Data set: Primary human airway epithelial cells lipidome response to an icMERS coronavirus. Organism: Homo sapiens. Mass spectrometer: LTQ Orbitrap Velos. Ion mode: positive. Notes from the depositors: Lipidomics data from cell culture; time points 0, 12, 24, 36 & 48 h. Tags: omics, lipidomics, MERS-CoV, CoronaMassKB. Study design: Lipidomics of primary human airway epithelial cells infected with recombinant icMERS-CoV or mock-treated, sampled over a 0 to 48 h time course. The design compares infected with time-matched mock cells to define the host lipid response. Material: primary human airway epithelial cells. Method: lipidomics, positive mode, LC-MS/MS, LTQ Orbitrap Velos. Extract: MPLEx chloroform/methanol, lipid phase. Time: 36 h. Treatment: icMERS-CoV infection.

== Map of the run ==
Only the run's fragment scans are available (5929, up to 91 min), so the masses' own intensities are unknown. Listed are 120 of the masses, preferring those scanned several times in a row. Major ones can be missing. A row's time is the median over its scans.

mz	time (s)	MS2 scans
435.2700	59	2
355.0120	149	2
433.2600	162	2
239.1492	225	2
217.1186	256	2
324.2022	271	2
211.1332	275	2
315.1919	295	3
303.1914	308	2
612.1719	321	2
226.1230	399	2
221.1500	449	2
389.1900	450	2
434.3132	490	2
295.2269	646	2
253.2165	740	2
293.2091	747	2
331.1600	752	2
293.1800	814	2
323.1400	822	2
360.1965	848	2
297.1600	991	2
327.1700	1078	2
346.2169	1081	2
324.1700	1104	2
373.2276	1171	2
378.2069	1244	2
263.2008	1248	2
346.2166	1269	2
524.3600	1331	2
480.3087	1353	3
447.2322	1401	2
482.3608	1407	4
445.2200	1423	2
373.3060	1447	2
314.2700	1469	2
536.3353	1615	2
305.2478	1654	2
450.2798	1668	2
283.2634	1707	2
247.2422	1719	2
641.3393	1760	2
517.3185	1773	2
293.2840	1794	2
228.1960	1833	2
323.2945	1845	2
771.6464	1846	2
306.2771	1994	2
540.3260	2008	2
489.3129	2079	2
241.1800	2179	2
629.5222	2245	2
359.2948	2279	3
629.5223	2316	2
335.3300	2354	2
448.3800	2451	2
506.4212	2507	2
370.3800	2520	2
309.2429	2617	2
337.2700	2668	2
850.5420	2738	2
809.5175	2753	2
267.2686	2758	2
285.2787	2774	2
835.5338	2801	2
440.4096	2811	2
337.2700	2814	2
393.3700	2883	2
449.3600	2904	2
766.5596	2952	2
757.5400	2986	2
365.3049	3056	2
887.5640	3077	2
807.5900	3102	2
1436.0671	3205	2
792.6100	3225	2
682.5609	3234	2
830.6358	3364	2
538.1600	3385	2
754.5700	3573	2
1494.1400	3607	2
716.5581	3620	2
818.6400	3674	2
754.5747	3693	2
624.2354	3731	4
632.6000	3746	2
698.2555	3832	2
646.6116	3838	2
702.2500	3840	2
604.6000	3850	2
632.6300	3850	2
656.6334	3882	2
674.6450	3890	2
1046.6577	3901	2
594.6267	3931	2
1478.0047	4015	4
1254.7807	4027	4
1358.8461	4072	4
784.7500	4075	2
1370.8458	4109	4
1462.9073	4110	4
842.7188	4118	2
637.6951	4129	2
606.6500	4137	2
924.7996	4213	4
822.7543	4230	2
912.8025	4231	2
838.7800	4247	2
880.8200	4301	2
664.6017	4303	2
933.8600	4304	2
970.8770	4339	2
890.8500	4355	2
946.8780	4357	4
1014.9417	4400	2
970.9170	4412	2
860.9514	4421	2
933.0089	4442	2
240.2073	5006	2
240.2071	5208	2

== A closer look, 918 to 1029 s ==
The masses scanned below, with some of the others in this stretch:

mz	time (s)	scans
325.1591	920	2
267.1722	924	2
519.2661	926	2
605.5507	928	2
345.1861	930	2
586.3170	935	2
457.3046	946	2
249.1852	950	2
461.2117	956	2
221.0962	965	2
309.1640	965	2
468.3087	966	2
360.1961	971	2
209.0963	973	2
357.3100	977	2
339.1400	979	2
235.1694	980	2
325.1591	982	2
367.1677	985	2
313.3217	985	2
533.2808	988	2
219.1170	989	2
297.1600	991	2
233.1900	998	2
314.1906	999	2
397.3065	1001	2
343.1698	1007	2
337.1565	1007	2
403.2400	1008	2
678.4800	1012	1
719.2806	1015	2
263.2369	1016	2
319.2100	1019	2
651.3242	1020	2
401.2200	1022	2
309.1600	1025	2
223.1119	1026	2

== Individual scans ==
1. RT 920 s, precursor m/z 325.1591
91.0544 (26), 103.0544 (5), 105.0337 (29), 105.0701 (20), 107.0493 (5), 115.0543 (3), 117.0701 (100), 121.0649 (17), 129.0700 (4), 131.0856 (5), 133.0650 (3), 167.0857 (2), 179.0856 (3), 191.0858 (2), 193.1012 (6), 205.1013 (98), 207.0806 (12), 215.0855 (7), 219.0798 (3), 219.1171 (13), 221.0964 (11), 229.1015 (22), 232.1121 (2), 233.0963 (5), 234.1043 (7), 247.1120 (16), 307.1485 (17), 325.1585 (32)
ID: Ion formula C24H21O+; adduct and structure open. (p = 0.95).
Peak formulas, by exact mass:
- 325.1585: C24H21O+ (precursor)
- 307.1485: C24H19+ loss of H2O
- 247.1120: C18H15O+ loss of C6H6
- 233.0963: C17H13O+ loss of C7H8
- 229.1015: C18H13+ loss of C6H8O
- 221.0964: C16H13O+ loss of C8H8
- 219.1171: C17H15+ loss of C7H6O
- 215.0855: C17H11+ loss of C7H10O
- 207.0806: C15H11O+ loss of C9H10
- 205.1013: C16H13+ loss of C8H8O
- 193.1012: C15H13+ loss of C9H8O
- 131.0856: C10H11+ loss of C14H10O
- 121.0649: C8H9O+
- 117.0701: C9H9+
- 107.0493: C7H7O+
- 105.0701: C8H9+
- 105.0337: C7H5O+
- 103.0544: C8H7+
- 91.0544: C7H7+

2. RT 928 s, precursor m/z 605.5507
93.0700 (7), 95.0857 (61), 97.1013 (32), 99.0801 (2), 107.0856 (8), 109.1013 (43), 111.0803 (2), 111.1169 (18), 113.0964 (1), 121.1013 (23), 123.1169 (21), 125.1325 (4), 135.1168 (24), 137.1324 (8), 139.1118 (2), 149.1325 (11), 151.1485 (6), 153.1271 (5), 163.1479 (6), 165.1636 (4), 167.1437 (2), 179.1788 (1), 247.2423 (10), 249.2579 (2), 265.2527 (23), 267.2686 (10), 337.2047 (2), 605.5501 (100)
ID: Ion formula C39H73O4+; adduct and structure open. (p = 1.00).
Peak formulas, by exact mass:
- 605.5501: C39H73O4+ (precursor)
- 267.2686: C18H35O+
- 265.2527: C18H33O+
- 247.2423: C18H31+
- 165.1636: C12H21+
- 163.1479: C12H19+
- 153.1271: C10H17O+
- 151.1485: C11H19+
- 149.1325: C11H17+
- 137.1324: C10H17+
- 135.1168: C10H15+
- 125.1325: C9H17+
- 123.1169: C9H15+
- 121.1013: C9H13+
- 111.1169: C8H15+
- 109.1013: C8H13+
- 107.0856: C8H11+
- 97.1013: C7H13+
- 95.0857: C7H11+
- 93.0700: C7H9+

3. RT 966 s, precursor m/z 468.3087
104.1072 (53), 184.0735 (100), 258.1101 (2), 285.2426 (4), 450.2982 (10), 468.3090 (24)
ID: Fragments are those of a lysophosphatidylcholine. Mass fits LPC 14:0, C22H46NO7P, as [M+H]+. Branching and the place of the chain on the backbone are not determined.
Peak formulas, by exact mass:
- 468.3090: C22H47NO7P+ (precursor)
- 450.2982: C22H45NO6P+ loss of H2O
- 184.0735: C5H15NO4P+
- 104.1072: C5H14NO+

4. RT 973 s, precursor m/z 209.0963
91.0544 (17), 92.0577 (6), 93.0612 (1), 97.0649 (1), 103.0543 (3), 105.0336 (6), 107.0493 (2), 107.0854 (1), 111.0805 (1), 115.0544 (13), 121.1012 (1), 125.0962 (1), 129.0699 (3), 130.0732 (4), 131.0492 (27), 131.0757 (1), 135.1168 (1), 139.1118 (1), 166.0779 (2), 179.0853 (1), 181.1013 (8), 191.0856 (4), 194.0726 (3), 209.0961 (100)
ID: Ion formula C15H13O+; adduct and structure open. (p = 1.00).
Peak formulas, by exact mass:
- 209.0961: C15H13O+ (precursor)
- 194.0726: C14H10O+•
- 191.0856: C15H11+ loss of H2O
- 181.1013: C14H13+ loss of CO
- 131.0492: C9H7O+ loss of C6H6
- 129.0699: C10H9+ loss of C5H4O
- 115.0544: C9H7+ loss of C6H6O
- 107.0493: C7H7O+ loss of C8H6
- 105.0336: C7H5O+ loss of C8H8
- 103.0543: C8H7+ loss of C7H6O
- 91.0544: C7H7+ loss of C8H6O

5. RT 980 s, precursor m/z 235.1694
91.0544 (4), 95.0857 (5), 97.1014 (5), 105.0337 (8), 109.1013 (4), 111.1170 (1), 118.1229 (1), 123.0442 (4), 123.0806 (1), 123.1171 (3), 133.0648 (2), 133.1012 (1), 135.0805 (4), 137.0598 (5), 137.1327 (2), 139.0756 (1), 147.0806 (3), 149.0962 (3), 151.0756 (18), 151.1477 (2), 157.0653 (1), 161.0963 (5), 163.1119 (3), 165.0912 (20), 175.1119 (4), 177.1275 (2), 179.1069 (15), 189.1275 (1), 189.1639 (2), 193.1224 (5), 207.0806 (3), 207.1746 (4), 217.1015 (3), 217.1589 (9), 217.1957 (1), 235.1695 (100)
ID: Ion C15H23O2+, likely [M+H]+ of C15H22O2; structure open. (p = 0.94).
Peak formulas, by exact mass:
- 235.1695: C15H23O2+ (precursor)
- 217.1589: C15H21O+ loss of H2O
- 207.1746: C14H23O+ loss of CO
- 193.1224: C12H17O2+ loss of C3H6
- 189.1639: C14H21+ loss of CH2O2
- 189.1275: C13H17O+ loss of C2H6O
- 179.1069: C11H15O2+ loss of C4H8
- 177.1275: C12H17O+ loss of C3H6O
- 175.1119: C12H15O+ loss of C3H8O
- 165.0912: C10H13O2+ loss of C5H10
- 163.1119: C11H15O+ loss of C4H8O
- 161.0963: C11H13O+ loss of C4H10O
- 151.1477: C11H19+ loss of C4H4O2
- 151.0756: C9H11O2+ loss of C6H12
- 149.0962: C10H13O+ loss of C5H10O
- 147.0806: C10H11O+ loss of C5H12O
- 139.0756: C8H11O2+ loss of C7H12
- 137.1327: C10H17+ loss of C5H6O2
- 137.0598: C8H9O2+ loss of C7H14
- 135.0805: C9H11O+ loss of C6H12O
- 133.1012: C10H13+ loss of C5H10O2
- 133.0648: C9H9O+ loss of C6H14O
- 123.1171: C9H15+ loss of C6H8O2
- 123.0806: C8H11O+ loss of C7H12O
- 123.0442: C7H7O2+ loss of C8H16
- 111.1170: C8H15+ loss of C7H8O2
- 109.1013: C8H13+ loss of C7H10O2
- 105.0337: C7H5O+ loss of C8H18O
- 97.1014: C7H13+ loss of C8H10O2
- 95.0857: C7H11+ loss of C8H12O2
- 91.0544: C7H7+ loss of C8H16O2

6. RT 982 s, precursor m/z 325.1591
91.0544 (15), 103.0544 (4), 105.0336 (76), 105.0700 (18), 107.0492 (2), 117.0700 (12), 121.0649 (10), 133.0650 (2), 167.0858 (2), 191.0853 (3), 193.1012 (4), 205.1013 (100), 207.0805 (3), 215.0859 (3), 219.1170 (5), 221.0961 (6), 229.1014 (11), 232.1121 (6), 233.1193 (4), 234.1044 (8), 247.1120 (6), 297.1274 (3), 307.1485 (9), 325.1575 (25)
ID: Ion formula C24H21O+; adduct and structure open. (p = 0.95).
Peak formulas, by exact mass:
- 325.1575: C24H21O+ (precursor)
- 307.1485: C24H19+ loss of H2O
- 247.1120: C18H15O+ loss of C6H6
- 229.1014: C18H13+ loss of C6H8O
- 221.0961: C16H13O+ loss of C8H8
- 219.1170: C17H15+ loss of C7H6O
- 205.1013: C16H13+ loss of C8H8O
- 193.1012: C15H13+ loss of C9H8O
- 121.0649: C8H9O+
- 117.0700: C9H9+
- 105.0700: C8H9+
- 105.0336: C7H5O+
- 91.0544: C7H7+

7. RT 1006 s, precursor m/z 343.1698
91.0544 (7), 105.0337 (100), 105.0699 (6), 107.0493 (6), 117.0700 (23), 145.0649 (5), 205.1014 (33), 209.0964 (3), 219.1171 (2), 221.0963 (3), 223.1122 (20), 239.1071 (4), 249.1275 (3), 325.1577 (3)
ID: Ion C24H23O2+, likely [M+H]+ of C24H22O2; structure open. (p = 0.75).
Peak formulas, by exact mass:
- 239.1071: C16H15O2+ loss of C8H8
- 223.1122: C16H15O+ loss of C8H8O
- 205.1014: C16H13+ loss of C8H10O2
- 145.0649: C10H9O+ loss of C14H14O
- 117.0700: C9H9+
- 107.0493: C7H7O+
- 105.0699: C8H9+
- 105.0337: C7H5O+
- 91.0544: C7H7+
Structure candidates for C24H22O2 [M+H]+, most likely first:
- 1,3,6-triphenylhexane-1,6-dione, O=C(CCC(CC(=O)c1ccccc1)c1ccccc1)c1ccccc1: 0.09
- O=C(CC(C(=O)CCc1ccccc1)c1ccccc1)c1ccccc1 (in silico): 0.05
- something else: 0.86

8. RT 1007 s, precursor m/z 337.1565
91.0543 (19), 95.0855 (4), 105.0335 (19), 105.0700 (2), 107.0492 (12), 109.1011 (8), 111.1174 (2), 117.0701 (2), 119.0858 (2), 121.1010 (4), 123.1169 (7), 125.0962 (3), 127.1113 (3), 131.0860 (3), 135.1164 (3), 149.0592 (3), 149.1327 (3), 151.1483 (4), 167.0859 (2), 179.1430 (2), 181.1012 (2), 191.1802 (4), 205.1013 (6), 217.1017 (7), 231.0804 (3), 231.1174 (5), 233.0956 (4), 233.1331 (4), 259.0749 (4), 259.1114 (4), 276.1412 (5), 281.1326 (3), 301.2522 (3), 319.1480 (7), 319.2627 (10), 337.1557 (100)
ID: Neutral losses: C6H6 to 259.1114. By mass alone: 151.1483 C11H19+, 149.1327 C11H17+, 135.1164 C10H15+, 131.0860 C10H11+, 123.1169 C9H15+, 121.1010 C9H13+, 119.0858 C9H11+, 117.0701 C9H9+, 111.1174 C8H15+, 109.1011 C8H13+, 105.0700 C8H9+, 95.0855 C7H11+, 91.0543 C7H7+. Candidate ion formulas, none certain: C25H21O+, score 0.42; C17H25N2O3S+, score 0.19; C20H21N2O3+, score 0.08. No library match.

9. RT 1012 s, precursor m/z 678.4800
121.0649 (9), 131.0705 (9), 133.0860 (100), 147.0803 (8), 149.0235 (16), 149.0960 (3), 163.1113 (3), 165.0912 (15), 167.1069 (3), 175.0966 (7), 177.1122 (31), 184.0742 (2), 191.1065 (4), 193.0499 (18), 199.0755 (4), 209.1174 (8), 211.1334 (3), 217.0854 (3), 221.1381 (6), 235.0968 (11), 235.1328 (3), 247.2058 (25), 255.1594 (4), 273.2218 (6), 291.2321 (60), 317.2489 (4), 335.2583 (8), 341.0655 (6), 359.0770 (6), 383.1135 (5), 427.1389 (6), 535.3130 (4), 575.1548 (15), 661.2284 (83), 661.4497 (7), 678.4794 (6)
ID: [M+NH4]+ of C35H64O11; a weak lead is CCCCCCCCCc1ccc(OCCOCCOCCOCCOCCOCCOCCOCCOCCOCCO)cc1 or something close to it. (p = 0.52).
Peak formulas, by exact mass:
- 678.4794: C35H68NO11+ (precursor)
- 661.4497: C35H65O11+ loss of NH3
- 535.3130: C26H47O11+ loss of C9H21N
- 335.2583: C21H35O3+
- 317.2489: C21H33O2+
- 291.2321: C19H31O2+
- 273.2218: C19H29O+
- 255.1594: C14H23O4+
- 247.2058: C17H27O+
- 235.0968: C13H15O4+
- 221.1381: C10H21O5+
- 209.1174: C12H17O3+
- 199.0755: C13H11O2+
- 193.0499: C10H9O4+
- 191.1065: C12H15O2+
- 177.1122: C8H17O4+
- 175.0966: C8H15O4+
- 165.0912: C10H13O2+
- 149.0235: C8H5O3+
- 147.0803: C10H11O+
- 133.0860: C6H13O3+
- 131.0705: C6H11O3+
- 121.0649: C8H9O+
Structure candidates for C35H64O11 [M+NH4]+, most likely first:
- CCCCCCCCCc1ccc(OCCOCCOCCOCCOCCOCCOCCOCCOCCOCCO)cc1: 0.41
- CCCCCCCCCc1ccccc1OCCOCCOCCOCCOCCOCCOCCOCCOCCOCCO: 0.06
- CC(C)CCCCCCc1ccc(OCCOCCOCCOCCOCCOCCOCCOCCOCCOCCO)cc1: 0.04
- something else: 0.49

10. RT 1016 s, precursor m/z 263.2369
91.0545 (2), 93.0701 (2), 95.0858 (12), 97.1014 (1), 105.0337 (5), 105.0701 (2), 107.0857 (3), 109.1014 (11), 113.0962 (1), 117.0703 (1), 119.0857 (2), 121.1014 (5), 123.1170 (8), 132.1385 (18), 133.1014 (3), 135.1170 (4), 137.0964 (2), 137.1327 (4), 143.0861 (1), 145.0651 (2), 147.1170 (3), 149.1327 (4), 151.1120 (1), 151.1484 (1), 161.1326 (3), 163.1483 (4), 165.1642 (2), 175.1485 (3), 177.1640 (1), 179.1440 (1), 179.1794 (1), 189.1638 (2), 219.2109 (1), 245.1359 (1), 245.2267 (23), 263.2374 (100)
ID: Ion formula C18H31O+; adduct and structure open. (p = 1.00).
Peak formulas, by exact mass:
- 263.2374: C18H31O+ (precursor)
- 245.2267: C18H29+ loss of H2O
- 219.2109: C16H27+ loss of C2H4O
- 189.1638: C14H21+ loss of C4H10O
- 179.1794: C13H23+ loss of C5H8O
- 179.1440: C12H19O+ loss of C6H12
- 177.1640: C13H21+ loss of C5H10O
- 175.1485: C13H19+ loss of C5H12O
- 165.1642: C12H21+ loss of C6H10O
- 163.1483: C12H19+ loss of C6H12O
- 161.1326: C12H17+ loss of C6H14O
- 151.1484: C11H19+ loss of C7H12O
- 151.1120: C10H15O+ loss of C8H16
- 149.1327: C11H17+ loss of C7H14O
- 147.1170: C11H15+ loss of C7H16O
- 137.1327: C10H17+ loss of C8H14O
- 137.0964: C9H13O+ loss of C9H18
- 135.1170: C10H15+ loss of C8H16O
- 133.1014: C10H13+ loss of C8H18O
- 123.1170: C9H15+ loss of C9H16O
- 121.1014: C9H13+ loss of C9H18O
- 119.0857: C9H11+ loss of C9H20O
- 117.0703: C9H9+
- 113.0962: C7H13O+ loss of C11H18
- 109.1014: C8H13+ loss of C10H18O
- 107.0857: C8H11+ loss of C10H20O
- 105.0701: C8H9+ loss of C10H22O
- 97.1014: C7H13+ loss of C11H18O
- 95.0858: C7H11+ loss of C11H20O
- 93.0701: C7H9+ loss of C11H22O
- 91.0545: C7H7+ loss of C11H24O

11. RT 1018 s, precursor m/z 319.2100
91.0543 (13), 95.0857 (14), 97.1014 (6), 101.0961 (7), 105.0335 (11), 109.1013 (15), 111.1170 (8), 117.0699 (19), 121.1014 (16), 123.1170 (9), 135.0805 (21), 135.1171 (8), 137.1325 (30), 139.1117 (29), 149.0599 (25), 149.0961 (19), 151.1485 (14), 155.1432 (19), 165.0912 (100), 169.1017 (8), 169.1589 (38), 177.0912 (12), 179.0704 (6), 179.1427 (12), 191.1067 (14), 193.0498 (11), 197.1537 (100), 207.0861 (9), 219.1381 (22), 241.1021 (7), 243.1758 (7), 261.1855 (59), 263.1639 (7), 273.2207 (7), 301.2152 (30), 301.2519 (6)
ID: By mass alone: 151.1485 C11H19+, 137.1325 C10H17+, 135.1171 C10H15+, 123.1170 C9H15+, 121.1014 C9H13+, 117.0699 C9H9+, 111.1170 C8H15+, 109.1013 C8H13+, 97.1014 C7H13+, 95.0857 C7H11+, 91.0543 C7H7+. No formula scored well. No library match.

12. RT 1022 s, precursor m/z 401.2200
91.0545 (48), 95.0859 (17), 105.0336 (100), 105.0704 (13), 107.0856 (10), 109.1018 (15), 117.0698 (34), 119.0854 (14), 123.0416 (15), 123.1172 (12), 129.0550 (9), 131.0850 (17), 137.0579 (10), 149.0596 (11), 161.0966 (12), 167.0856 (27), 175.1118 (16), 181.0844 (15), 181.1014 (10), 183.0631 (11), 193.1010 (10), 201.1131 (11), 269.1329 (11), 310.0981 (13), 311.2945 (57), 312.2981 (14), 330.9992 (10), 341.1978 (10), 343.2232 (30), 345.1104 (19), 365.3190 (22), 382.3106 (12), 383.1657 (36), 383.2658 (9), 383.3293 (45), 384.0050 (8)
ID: By mass alone: 131.0850 C10H11+, 129.0550 C6H9O3+, 123.1172 C9H15+, 119.0854 C9H11+, 117.0698 C9H9+, 109.1018 C8H13+, 107.0856 C8H11+, 105.0704 C8H9+, 95.0859 C7H11+, 91.0545 C7H7+. No formula scored well. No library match.

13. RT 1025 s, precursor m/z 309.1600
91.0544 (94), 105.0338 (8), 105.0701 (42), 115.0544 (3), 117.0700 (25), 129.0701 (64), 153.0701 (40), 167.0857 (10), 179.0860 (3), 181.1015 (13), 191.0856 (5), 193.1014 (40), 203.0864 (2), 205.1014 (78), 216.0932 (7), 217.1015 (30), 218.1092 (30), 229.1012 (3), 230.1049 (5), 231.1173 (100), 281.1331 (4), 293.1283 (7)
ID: Candidate ion formulas, none certain: C19H21N2O2+, score 0.87. Top candidate: [M+H]+ of C19H20N2O2. Under C19H21N2O2+: assigned ions: 293.1283 C18H17N2O2+, 231.1173 C18H15+, 217.1015 C17H13+, 205.1014 C16H13+, 193.1014 C15H13+, 191.0856 C15H11+, 181.1015 C14H13+, 167.0857 C13H11+, 153.0701 C12H9+, 129.0701 C10H9+, 117.0700 C9H9+, 105.0701 C8H9+, 105.0338 C7H5O+, 91.0544 C7H7+. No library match.

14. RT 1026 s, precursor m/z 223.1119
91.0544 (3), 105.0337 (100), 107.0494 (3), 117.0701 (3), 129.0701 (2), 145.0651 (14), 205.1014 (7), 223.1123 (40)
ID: Ion C16H15O+, likely [M+H]+ of C16H14O; structure open. (p = 0.89).
Peak formulas, by exact mass:
- 223.1123: C16H15O+ (precursor)
- 205.1014: C16H13+ loss of H2O
- 145.0651: C10H9O+ loss of C6H6
- 105.0337: C7H5O+ loss of C9H10

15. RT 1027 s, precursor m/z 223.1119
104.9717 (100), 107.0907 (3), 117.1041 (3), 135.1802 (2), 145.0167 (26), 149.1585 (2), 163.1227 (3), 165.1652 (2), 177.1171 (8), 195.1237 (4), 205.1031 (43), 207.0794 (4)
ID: Ion formula C16H15O+; adduct and structure open. A better scan would help confirm this. Much of the strong signal is not assigned to this ion.

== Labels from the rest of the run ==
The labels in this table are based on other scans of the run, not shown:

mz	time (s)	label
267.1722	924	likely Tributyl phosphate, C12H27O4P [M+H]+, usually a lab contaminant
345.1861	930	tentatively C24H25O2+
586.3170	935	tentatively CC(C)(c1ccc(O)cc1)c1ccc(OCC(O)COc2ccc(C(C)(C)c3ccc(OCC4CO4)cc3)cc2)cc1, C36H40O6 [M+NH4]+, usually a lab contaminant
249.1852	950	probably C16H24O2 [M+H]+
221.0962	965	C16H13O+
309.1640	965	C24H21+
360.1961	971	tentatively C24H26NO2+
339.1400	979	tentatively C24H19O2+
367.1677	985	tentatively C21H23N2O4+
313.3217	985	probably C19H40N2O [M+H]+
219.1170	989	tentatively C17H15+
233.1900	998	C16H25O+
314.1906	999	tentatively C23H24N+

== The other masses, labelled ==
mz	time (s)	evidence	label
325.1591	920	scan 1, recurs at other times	C24H21O+ (perhaps background, or a peak's tail)
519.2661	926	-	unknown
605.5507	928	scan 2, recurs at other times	C39H73O4+ (perhaps background, or a peak's tail)
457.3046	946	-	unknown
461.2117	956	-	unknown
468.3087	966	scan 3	LPC 14:0, C22H46NO7P [M+H]+
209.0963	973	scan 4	C15H13O+
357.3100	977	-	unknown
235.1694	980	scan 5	probably C15H22O2 [M+H]+
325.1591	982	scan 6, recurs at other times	C24H21O+ (perhaps background, or a peak's tail)
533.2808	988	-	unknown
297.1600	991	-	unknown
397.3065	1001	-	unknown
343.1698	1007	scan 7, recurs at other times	probably C24H22O2 [M+H]+ (perhaps background, or a peak's tail)
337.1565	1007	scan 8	unknown
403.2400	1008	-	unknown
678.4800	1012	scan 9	tentatively CCCCCCCCCc1ccc(OCCOCCOCCOCCOCCOCCOCCOCCOCCOCCO)cc1 or an isomer, C35H64O11 [M+NH4]+, usually a lab contaminant
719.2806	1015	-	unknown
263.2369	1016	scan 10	C18H31O+
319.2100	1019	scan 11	unknown
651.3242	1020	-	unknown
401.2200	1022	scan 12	unknown
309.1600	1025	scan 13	unknown
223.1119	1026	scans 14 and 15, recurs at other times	probably C16H14O [M+H]+ (perhaps background, or a peak's tail)